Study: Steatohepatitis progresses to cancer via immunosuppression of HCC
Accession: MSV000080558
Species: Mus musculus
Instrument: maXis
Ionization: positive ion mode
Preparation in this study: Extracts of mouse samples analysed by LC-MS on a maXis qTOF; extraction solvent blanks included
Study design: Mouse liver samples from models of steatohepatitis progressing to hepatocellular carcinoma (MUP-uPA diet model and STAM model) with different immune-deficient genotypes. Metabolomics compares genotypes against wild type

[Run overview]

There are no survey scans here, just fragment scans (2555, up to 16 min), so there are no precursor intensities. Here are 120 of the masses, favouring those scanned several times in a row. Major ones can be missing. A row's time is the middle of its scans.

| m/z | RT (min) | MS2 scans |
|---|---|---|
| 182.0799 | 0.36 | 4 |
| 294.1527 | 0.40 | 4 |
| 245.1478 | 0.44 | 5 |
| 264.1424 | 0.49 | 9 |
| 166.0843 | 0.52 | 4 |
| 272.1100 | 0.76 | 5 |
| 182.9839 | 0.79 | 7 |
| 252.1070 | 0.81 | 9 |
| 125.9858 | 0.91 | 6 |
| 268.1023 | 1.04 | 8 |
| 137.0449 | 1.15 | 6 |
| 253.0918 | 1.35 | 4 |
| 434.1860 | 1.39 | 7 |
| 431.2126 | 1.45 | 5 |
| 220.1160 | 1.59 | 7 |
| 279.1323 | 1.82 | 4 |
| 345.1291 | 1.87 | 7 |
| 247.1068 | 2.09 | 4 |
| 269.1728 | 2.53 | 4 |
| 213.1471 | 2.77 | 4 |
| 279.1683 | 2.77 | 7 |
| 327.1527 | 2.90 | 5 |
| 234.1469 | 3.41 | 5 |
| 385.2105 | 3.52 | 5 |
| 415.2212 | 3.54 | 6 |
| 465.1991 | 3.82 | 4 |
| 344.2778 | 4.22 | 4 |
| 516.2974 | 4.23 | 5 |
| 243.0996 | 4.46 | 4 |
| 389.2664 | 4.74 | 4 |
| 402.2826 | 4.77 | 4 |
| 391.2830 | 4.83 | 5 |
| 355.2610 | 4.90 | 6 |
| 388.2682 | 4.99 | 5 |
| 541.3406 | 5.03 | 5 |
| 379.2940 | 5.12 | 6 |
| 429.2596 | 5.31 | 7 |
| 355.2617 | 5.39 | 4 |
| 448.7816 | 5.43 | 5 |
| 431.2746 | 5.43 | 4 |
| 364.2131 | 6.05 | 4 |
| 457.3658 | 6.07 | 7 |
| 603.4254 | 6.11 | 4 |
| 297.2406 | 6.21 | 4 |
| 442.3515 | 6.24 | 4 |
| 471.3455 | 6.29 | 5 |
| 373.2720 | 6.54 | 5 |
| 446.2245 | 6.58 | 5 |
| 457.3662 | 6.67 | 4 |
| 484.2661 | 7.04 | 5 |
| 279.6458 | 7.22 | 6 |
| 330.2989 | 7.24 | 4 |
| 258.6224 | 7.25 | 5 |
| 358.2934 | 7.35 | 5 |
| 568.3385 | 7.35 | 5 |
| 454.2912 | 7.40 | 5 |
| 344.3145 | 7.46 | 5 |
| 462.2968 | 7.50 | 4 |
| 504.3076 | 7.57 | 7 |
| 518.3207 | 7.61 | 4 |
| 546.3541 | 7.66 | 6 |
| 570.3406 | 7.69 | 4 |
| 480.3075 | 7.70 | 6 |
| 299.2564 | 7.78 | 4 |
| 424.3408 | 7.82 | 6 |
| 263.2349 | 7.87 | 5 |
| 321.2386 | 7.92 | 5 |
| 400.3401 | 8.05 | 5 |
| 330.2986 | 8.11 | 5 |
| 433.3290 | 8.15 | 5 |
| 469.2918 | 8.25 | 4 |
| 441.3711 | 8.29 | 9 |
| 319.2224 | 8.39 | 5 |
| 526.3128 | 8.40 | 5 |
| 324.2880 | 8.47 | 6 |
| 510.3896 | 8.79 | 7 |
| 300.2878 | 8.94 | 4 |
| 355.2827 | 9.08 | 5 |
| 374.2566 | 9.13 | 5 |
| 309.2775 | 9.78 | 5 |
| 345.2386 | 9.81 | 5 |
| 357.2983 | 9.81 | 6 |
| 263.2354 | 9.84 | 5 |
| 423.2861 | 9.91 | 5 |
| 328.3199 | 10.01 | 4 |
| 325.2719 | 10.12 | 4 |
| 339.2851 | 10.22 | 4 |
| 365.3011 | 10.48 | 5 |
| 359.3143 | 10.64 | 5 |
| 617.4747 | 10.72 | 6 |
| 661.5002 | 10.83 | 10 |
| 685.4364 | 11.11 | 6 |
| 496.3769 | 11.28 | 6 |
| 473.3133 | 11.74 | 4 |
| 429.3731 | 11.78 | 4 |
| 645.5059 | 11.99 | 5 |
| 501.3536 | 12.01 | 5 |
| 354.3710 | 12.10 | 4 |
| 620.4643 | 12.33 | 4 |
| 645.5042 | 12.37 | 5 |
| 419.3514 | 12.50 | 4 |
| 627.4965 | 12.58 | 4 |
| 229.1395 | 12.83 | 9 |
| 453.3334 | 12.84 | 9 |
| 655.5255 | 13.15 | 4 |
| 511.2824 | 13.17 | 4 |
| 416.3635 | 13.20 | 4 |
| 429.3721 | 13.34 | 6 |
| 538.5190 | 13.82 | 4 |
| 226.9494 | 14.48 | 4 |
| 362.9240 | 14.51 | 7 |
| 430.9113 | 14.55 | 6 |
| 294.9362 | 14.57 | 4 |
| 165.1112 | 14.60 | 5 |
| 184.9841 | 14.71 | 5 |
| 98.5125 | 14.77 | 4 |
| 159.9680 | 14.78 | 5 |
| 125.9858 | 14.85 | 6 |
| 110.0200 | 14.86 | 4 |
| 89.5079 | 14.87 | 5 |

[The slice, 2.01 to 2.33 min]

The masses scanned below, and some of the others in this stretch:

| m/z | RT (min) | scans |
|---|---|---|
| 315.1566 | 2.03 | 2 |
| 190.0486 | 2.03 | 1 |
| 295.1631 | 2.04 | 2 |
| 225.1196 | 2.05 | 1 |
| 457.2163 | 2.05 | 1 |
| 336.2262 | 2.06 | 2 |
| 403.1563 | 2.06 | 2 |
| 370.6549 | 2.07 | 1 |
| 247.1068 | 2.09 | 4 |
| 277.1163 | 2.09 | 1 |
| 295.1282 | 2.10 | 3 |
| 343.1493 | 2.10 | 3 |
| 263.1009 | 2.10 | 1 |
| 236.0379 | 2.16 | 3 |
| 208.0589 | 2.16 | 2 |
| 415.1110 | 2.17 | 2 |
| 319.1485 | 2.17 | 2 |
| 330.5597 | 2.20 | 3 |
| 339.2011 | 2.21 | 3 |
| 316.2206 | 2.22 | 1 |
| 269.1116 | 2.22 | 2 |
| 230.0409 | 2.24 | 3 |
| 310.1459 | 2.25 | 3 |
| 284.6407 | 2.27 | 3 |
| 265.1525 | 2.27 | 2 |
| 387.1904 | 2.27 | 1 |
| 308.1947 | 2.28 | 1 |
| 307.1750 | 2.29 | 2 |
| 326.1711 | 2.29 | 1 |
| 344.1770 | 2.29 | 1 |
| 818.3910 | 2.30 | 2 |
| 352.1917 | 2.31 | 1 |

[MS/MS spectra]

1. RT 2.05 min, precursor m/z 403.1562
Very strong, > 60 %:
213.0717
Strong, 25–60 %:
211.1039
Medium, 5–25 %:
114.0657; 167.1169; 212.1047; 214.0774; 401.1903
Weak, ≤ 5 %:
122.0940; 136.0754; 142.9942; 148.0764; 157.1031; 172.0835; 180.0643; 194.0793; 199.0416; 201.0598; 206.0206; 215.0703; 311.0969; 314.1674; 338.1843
No formula scored well. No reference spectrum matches.

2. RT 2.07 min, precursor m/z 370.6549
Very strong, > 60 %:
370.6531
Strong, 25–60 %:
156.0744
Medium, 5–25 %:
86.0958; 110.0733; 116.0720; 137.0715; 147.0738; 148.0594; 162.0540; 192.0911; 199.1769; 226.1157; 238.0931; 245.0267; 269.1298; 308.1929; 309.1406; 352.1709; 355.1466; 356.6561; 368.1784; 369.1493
Small ions: 86.0958 C5H12N+. No formula scored well. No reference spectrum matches.

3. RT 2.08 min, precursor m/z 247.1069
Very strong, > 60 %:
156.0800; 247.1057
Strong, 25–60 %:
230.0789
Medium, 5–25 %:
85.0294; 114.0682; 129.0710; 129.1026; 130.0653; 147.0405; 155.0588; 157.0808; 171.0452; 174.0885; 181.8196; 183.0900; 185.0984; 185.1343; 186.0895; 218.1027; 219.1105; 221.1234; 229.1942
Composition C13H15N2O3+; not identified further.
Peak formulas, by exact mass: 247.1057 precursor; 230.0789 C13H12NO3+ (loss of NH3); 219.1105 C12H15N2O2+ (loss of CO); 186.0895 C12H12NO+ (loss of CH3NO2); 183.0900 C12H11N2+ (loss of CH2O2 + H2O); 156.0800 C11H10N+ (loss of C2H5NO3); 155.0588 C10H7N2+ (loss of C3H8O3); 130.0653 C9H8N+ (loss of C4H7NO3); 85.0294 C4H5O2+ (loss of C9H10N2O)

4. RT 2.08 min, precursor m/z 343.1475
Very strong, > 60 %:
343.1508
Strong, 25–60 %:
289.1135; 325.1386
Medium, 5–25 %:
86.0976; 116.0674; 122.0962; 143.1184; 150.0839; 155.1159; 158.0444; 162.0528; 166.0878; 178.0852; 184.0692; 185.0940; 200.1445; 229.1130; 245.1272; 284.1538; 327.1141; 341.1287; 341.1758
Neutral losses: H2O to 325.1386, 3 H2O to 289.1135. Small ions: 143.1184 C7H15N2O+, 122.0962 C8H12N+. No formula scored well. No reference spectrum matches.

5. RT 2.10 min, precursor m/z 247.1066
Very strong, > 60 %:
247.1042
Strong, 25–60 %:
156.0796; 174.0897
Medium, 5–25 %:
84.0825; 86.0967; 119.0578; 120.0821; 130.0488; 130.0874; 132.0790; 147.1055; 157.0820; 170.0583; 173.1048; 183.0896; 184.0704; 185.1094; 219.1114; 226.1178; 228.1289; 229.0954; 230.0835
Neutral losses: H2O to 229.0954, CO to 219.1114, CH2O2 + H2O to 183.0896, C2H2O3 to 173.1048. Formula candidates: C13H15N2O3+ 0.91. If right, neutral C13H14N2O3, [M+H]+. Assuming C13H15N2O3+: fragments: 229.0954 C13H13N2O2+, 219.1114 C12H15N2O2+, 183.0896 C12H11N2+, 174.0897 C11H12NO+, 173.1048 C11H13N2+, 170.0583 C11H8NO+, 156.0796 C11H10N+, 132.0790 C9H10N+, 130.0488 C5H8NO3+. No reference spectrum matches.

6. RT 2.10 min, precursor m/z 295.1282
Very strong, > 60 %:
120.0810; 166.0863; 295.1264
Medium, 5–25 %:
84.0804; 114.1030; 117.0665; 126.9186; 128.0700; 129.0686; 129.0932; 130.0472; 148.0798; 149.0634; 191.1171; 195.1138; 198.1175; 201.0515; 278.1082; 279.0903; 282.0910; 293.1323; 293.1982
Likely formula C14H18N2O5 ([M+H]+, ion C14H19N2O5+).
Possible structures for C14H18N2O5 [M+H]+ (probability): Glutamylphenylalanine, NC(CCC(=O)NC(Cc1ccccc1)C(=O)O)C(=O)O (26%); CC(=O)NC(CO)C(=O)NC(Cc1ccccc1)C(=O)O (5%); other (69%)
Peak formulas, by exact mass: 295.1264 precursor; 191.1171 C11H15N2O+ (loss of C3H4O4); 166.0863 C9H12NO2+ (loss of C5H7NO3); 129.0686 C10H9+ (loss of C4H10N2O5); 128.0700 C6H10NO2+ (loss of C8H9NO3); 120.0810 C8H10N+ (loss of C6H9NO5); 117.0665 C4H9N2O2+ (loss of C10H10O3); 84.0804 C5H10N+

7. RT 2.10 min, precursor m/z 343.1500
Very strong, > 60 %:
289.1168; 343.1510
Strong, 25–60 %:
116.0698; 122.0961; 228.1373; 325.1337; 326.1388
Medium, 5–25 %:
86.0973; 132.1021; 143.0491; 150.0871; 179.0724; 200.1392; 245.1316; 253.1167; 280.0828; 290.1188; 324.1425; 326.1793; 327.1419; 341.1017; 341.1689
Neutral losses: 3 H2O to 289.1168. Small ions: 122.0961 C8H12N+, 116.0698 C5H10NO2+, 86.0973 C5H12N+. No formula scored well. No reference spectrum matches.

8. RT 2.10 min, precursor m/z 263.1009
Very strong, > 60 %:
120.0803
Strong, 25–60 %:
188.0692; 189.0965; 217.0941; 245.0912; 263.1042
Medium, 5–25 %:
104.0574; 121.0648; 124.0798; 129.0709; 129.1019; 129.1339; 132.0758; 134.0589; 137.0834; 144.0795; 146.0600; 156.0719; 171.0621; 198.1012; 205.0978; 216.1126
Likely formula C13H14N2O4 ([M+H]+, ion C13H15N2O4+).
Peak formulas, by exact mass: 263.1042 precursor; 245.0912 C13H13N2O3+ (loss of H2O); 217.0941 C12H13N2O2+ (loss of CH2O2); 205.0978 C11H13N2O2+ (loss of C2H2O2); 188.0692 C11H10NO2+ (loss of C2H5NO2); 146.0600 C9H8NO+ (loss of C4H7NO3); 144.0795 C10H10N+ (loss of C3H5NO4); 134.0589 C8H8NO+ (loss of C5H7NO3); 121.0648 C8H9O+ (loss of C5H6N2O3); 120.0803 C8H10N+ (loss of C5H5NO4)

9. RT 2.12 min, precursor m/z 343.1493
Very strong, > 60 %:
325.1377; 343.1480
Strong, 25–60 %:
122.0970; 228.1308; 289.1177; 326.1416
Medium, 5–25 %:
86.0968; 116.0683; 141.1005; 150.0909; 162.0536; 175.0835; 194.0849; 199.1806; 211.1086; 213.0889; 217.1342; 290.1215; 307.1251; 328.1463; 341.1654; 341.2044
Neutral losses: H2O to 325.1377, 3 H2O to 289.1177, C5H8O4 to 211.1086. Small ions: 122.0970 C8H12N+, 86.0968 C5H12N+. No formula scored well. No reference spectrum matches.

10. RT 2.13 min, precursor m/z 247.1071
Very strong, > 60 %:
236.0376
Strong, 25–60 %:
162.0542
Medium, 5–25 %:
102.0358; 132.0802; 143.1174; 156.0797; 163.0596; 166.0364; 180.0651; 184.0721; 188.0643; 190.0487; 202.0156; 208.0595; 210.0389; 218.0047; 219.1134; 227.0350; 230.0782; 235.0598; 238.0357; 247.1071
Ion formula probably C13H15N2O3+.

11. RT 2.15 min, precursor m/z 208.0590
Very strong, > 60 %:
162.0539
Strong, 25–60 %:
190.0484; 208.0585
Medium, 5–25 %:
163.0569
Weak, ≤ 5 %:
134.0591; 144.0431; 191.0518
Composition C10H10NO4+; not identified further.
Peak formulas, by exact mass: 208.0585 precursor; 190.0484 C10H8NO3+ (loss of H2O); 162.0539 C9H8NO2+ (loss of CH2O2); 144.0431 C9H6NO+ (loss of CH2O2 + H2O)

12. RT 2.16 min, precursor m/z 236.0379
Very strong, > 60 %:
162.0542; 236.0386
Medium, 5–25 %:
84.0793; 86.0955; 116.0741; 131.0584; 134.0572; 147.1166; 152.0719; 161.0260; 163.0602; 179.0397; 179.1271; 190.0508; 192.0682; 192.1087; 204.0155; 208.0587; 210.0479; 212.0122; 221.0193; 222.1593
Formula candidates: C11H10NO3S+ 0.08. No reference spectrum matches.

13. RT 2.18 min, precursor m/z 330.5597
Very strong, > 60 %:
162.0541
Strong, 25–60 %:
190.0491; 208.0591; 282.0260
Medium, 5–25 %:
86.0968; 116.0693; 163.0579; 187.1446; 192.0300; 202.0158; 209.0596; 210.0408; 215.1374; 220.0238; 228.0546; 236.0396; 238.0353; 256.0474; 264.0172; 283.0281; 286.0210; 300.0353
Small ions: 116.0693 C5H10NO2+, 86.0968 C5H12N+. No formula scored well. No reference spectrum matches.

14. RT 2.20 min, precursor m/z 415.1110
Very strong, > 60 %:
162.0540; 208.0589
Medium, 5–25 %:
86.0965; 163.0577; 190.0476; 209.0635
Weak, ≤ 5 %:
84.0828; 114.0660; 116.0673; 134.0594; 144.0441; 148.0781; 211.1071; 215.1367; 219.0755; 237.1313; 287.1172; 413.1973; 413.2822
Composition C20H19N2O8+; not identified further.
Peak formulas, by exact mass: 208.0589 C10H10NO4+; 190.0476 C10H8NO3+; 162.0540 C9H8NO2+; 144.0441 C9H6NO+

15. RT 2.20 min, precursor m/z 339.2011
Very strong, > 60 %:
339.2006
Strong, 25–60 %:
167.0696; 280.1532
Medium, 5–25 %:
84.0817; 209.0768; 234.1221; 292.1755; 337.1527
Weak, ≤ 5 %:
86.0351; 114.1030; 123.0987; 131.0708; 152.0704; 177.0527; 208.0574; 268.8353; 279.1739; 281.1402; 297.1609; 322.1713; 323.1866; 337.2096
Likely formula C16H26N4O4 ([M+H]+, ion C16H27N4O4+).
Peak formulas, by exact mass: 339.2006 precursor; 280.1532 C15H22NO4+ (loss of CH5N3); 234.1221 C12H16N3O2+ (loss of C4H11NO2); 177.0527 C10H9O3+ (loss of C6H18N4O); 167.0696 C9H11O3+ (loss of C7H16N4O); 152.0704 C8H10NO2+ (loss of C8H17N3O2); 131.0708 C6H11O3+; 84.0817 C5H10N+

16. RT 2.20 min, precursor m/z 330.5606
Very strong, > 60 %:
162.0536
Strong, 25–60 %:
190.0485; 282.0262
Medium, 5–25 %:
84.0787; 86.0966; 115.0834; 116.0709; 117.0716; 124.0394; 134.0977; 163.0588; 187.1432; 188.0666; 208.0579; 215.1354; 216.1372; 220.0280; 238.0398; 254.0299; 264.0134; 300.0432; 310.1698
Small ions: 116.0709 C5H10NO2+, 86.0966 C5H12N+. No formula scored well. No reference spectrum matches.

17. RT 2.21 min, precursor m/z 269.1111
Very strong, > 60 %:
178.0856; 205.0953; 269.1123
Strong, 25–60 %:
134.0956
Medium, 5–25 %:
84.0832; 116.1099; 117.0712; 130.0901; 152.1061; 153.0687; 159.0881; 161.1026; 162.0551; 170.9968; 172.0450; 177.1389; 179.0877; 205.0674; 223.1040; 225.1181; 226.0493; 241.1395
Ion formula probably C12H17N2O5+. This scan alone may not settle the call.
Peak formulas, by exact mass: 269.1123 precursor; 205.0953 C11H13N2O2+ (loss of CH2O2 + H2O); 178.0856 C10H12NO2+ (loss of C2H5NO3); 162.0551 C9H8NO2+ (loss of C3H9NO3); 152.1061 C9H14NO+ (loss of C3H3NO4); 134.0956 C9H12N+ (loss of C3H5NO5)

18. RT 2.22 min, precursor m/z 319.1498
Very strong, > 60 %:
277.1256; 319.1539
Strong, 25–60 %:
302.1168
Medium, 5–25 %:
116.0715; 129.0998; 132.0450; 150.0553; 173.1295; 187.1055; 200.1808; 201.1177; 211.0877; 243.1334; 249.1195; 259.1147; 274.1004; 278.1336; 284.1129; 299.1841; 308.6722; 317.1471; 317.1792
Neutral losses: H2O + NH3 to 284.1129, C8H13NO5 to 116.0715. No formula scored well. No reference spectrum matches.

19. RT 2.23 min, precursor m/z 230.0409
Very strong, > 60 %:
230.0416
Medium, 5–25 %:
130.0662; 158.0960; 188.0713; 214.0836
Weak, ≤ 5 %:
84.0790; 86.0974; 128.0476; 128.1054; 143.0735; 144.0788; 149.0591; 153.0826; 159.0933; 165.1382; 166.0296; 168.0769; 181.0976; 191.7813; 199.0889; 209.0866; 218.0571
No formula scored well. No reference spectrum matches.

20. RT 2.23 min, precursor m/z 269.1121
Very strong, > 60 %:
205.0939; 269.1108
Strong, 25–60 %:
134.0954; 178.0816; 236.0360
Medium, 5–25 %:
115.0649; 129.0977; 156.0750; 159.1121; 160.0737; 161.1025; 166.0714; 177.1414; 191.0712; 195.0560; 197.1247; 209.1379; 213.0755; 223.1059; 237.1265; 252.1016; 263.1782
Ion formula probably C12H17N2O5+. This scan alone may not settle the call.
Peak formulas, by exact mass: 269.1108 precursor; 223.1059 C11H15N2O3+ (loss of CH2O2); 213.0755 C10H13O5+ (loss of C2H4N2); 166.0714 C5H12NO5+ (loss of C7H5N); 160.0737 C10H10NO+ (loss of C2H7NO4); 134.0954 C9H12N+ (loss of C3H5NO5)

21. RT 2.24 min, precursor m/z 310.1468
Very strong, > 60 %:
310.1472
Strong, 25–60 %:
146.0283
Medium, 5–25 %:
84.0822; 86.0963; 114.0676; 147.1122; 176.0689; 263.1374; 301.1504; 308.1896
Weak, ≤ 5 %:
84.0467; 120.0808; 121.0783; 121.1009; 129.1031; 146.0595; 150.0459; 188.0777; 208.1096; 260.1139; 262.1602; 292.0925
Ion formula probably C16H24NO3S+. This scan alone may not settle the call.

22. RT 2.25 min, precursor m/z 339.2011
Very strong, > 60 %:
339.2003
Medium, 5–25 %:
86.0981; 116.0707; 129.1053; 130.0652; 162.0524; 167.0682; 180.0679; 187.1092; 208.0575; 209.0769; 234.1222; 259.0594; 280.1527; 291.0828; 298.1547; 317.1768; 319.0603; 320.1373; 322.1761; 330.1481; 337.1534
Ion formula probably C16H27N4O4+. This scan alone may not settle the call.

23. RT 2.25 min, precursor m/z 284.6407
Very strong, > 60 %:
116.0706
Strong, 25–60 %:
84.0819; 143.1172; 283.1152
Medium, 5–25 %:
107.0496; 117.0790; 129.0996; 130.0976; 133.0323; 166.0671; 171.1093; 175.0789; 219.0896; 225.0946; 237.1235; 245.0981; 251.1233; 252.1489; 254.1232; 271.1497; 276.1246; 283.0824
No formula scored well. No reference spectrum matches.

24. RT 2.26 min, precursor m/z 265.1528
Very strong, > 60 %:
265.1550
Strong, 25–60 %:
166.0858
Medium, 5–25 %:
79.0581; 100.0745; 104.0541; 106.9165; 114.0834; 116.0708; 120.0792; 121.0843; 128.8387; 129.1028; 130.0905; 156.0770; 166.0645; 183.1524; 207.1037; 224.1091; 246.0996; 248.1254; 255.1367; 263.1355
Ion formula probably C14H21N2O3+.

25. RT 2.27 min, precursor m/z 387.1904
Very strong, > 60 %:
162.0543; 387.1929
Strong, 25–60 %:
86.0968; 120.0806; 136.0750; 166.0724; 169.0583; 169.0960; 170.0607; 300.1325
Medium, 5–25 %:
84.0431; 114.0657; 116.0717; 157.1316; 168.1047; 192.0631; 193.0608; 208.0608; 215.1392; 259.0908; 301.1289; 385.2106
Small ions: 120.0806 C8H10N+, 86.0968 C5H12N+. No formula scored well. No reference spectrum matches.

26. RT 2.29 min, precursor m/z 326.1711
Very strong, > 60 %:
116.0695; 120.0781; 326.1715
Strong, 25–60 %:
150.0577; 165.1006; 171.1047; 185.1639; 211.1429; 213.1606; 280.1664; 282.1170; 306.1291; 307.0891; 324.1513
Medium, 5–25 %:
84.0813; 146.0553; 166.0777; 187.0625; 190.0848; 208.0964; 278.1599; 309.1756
Neutral losses: CH2O2 to 280.1664. Small ions: 116.0695 C5H10NO2+, 84.0813 C5H10N+. Formula candidates: C15H24N3O5+ 0.11. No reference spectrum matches.

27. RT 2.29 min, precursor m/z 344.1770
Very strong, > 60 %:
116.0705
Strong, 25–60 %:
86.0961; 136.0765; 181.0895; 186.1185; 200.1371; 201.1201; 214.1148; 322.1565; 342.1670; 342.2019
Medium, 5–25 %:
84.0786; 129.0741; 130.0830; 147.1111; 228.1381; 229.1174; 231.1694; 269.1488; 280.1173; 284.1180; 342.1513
Ion formula probably C15H26N3O6+. This scan alone may not settle the call.

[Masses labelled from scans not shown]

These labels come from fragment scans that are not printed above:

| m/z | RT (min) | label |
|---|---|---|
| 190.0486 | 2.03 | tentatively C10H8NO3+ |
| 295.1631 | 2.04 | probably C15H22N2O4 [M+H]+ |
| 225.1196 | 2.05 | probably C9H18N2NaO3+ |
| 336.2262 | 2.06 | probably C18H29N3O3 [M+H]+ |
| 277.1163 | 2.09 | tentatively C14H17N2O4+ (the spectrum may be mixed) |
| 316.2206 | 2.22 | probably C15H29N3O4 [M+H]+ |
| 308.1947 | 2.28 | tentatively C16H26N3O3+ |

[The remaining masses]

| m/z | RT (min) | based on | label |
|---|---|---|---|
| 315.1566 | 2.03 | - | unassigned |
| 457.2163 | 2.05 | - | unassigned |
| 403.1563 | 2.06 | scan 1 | unassigned |
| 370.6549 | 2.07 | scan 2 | unassigned |
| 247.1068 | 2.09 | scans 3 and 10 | C13H15N2O3+ |
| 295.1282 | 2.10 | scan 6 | probably C14H18N2O5 [M+H]+ |
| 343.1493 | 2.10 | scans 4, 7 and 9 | unassigned |
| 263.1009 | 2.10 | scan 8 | probably C13H14N2O4 [M+H]+ |
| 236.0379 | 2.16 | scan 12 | unassigned |
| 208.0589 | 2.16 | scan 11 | C10H10NO4+ |
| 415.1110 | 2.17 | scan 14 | C20H19N2O8+ |
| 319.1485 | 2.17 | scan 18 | unassigned |
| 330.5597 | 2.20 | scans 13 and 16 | unassigned |
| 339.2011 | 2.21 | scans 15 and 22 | probably C16H26N4O4 [M+H]+ |
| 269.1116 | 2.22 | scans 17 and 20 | tentatively C12H17N2O5+ |
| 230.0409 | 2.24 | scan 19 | unassigned |
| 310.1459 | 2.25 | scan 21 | tentatively C16H24NO3S+ |
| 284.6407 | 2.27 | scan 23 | unassigned |
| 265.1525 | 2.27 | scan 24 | tentatively C14H21N2O3+ |
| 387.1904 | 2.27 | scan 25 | unassigned |
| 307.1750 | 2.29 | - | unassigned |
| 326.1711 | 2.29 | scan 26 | unassigned |
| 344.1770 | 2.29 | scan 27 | tentatively C15H26N3O6+ |
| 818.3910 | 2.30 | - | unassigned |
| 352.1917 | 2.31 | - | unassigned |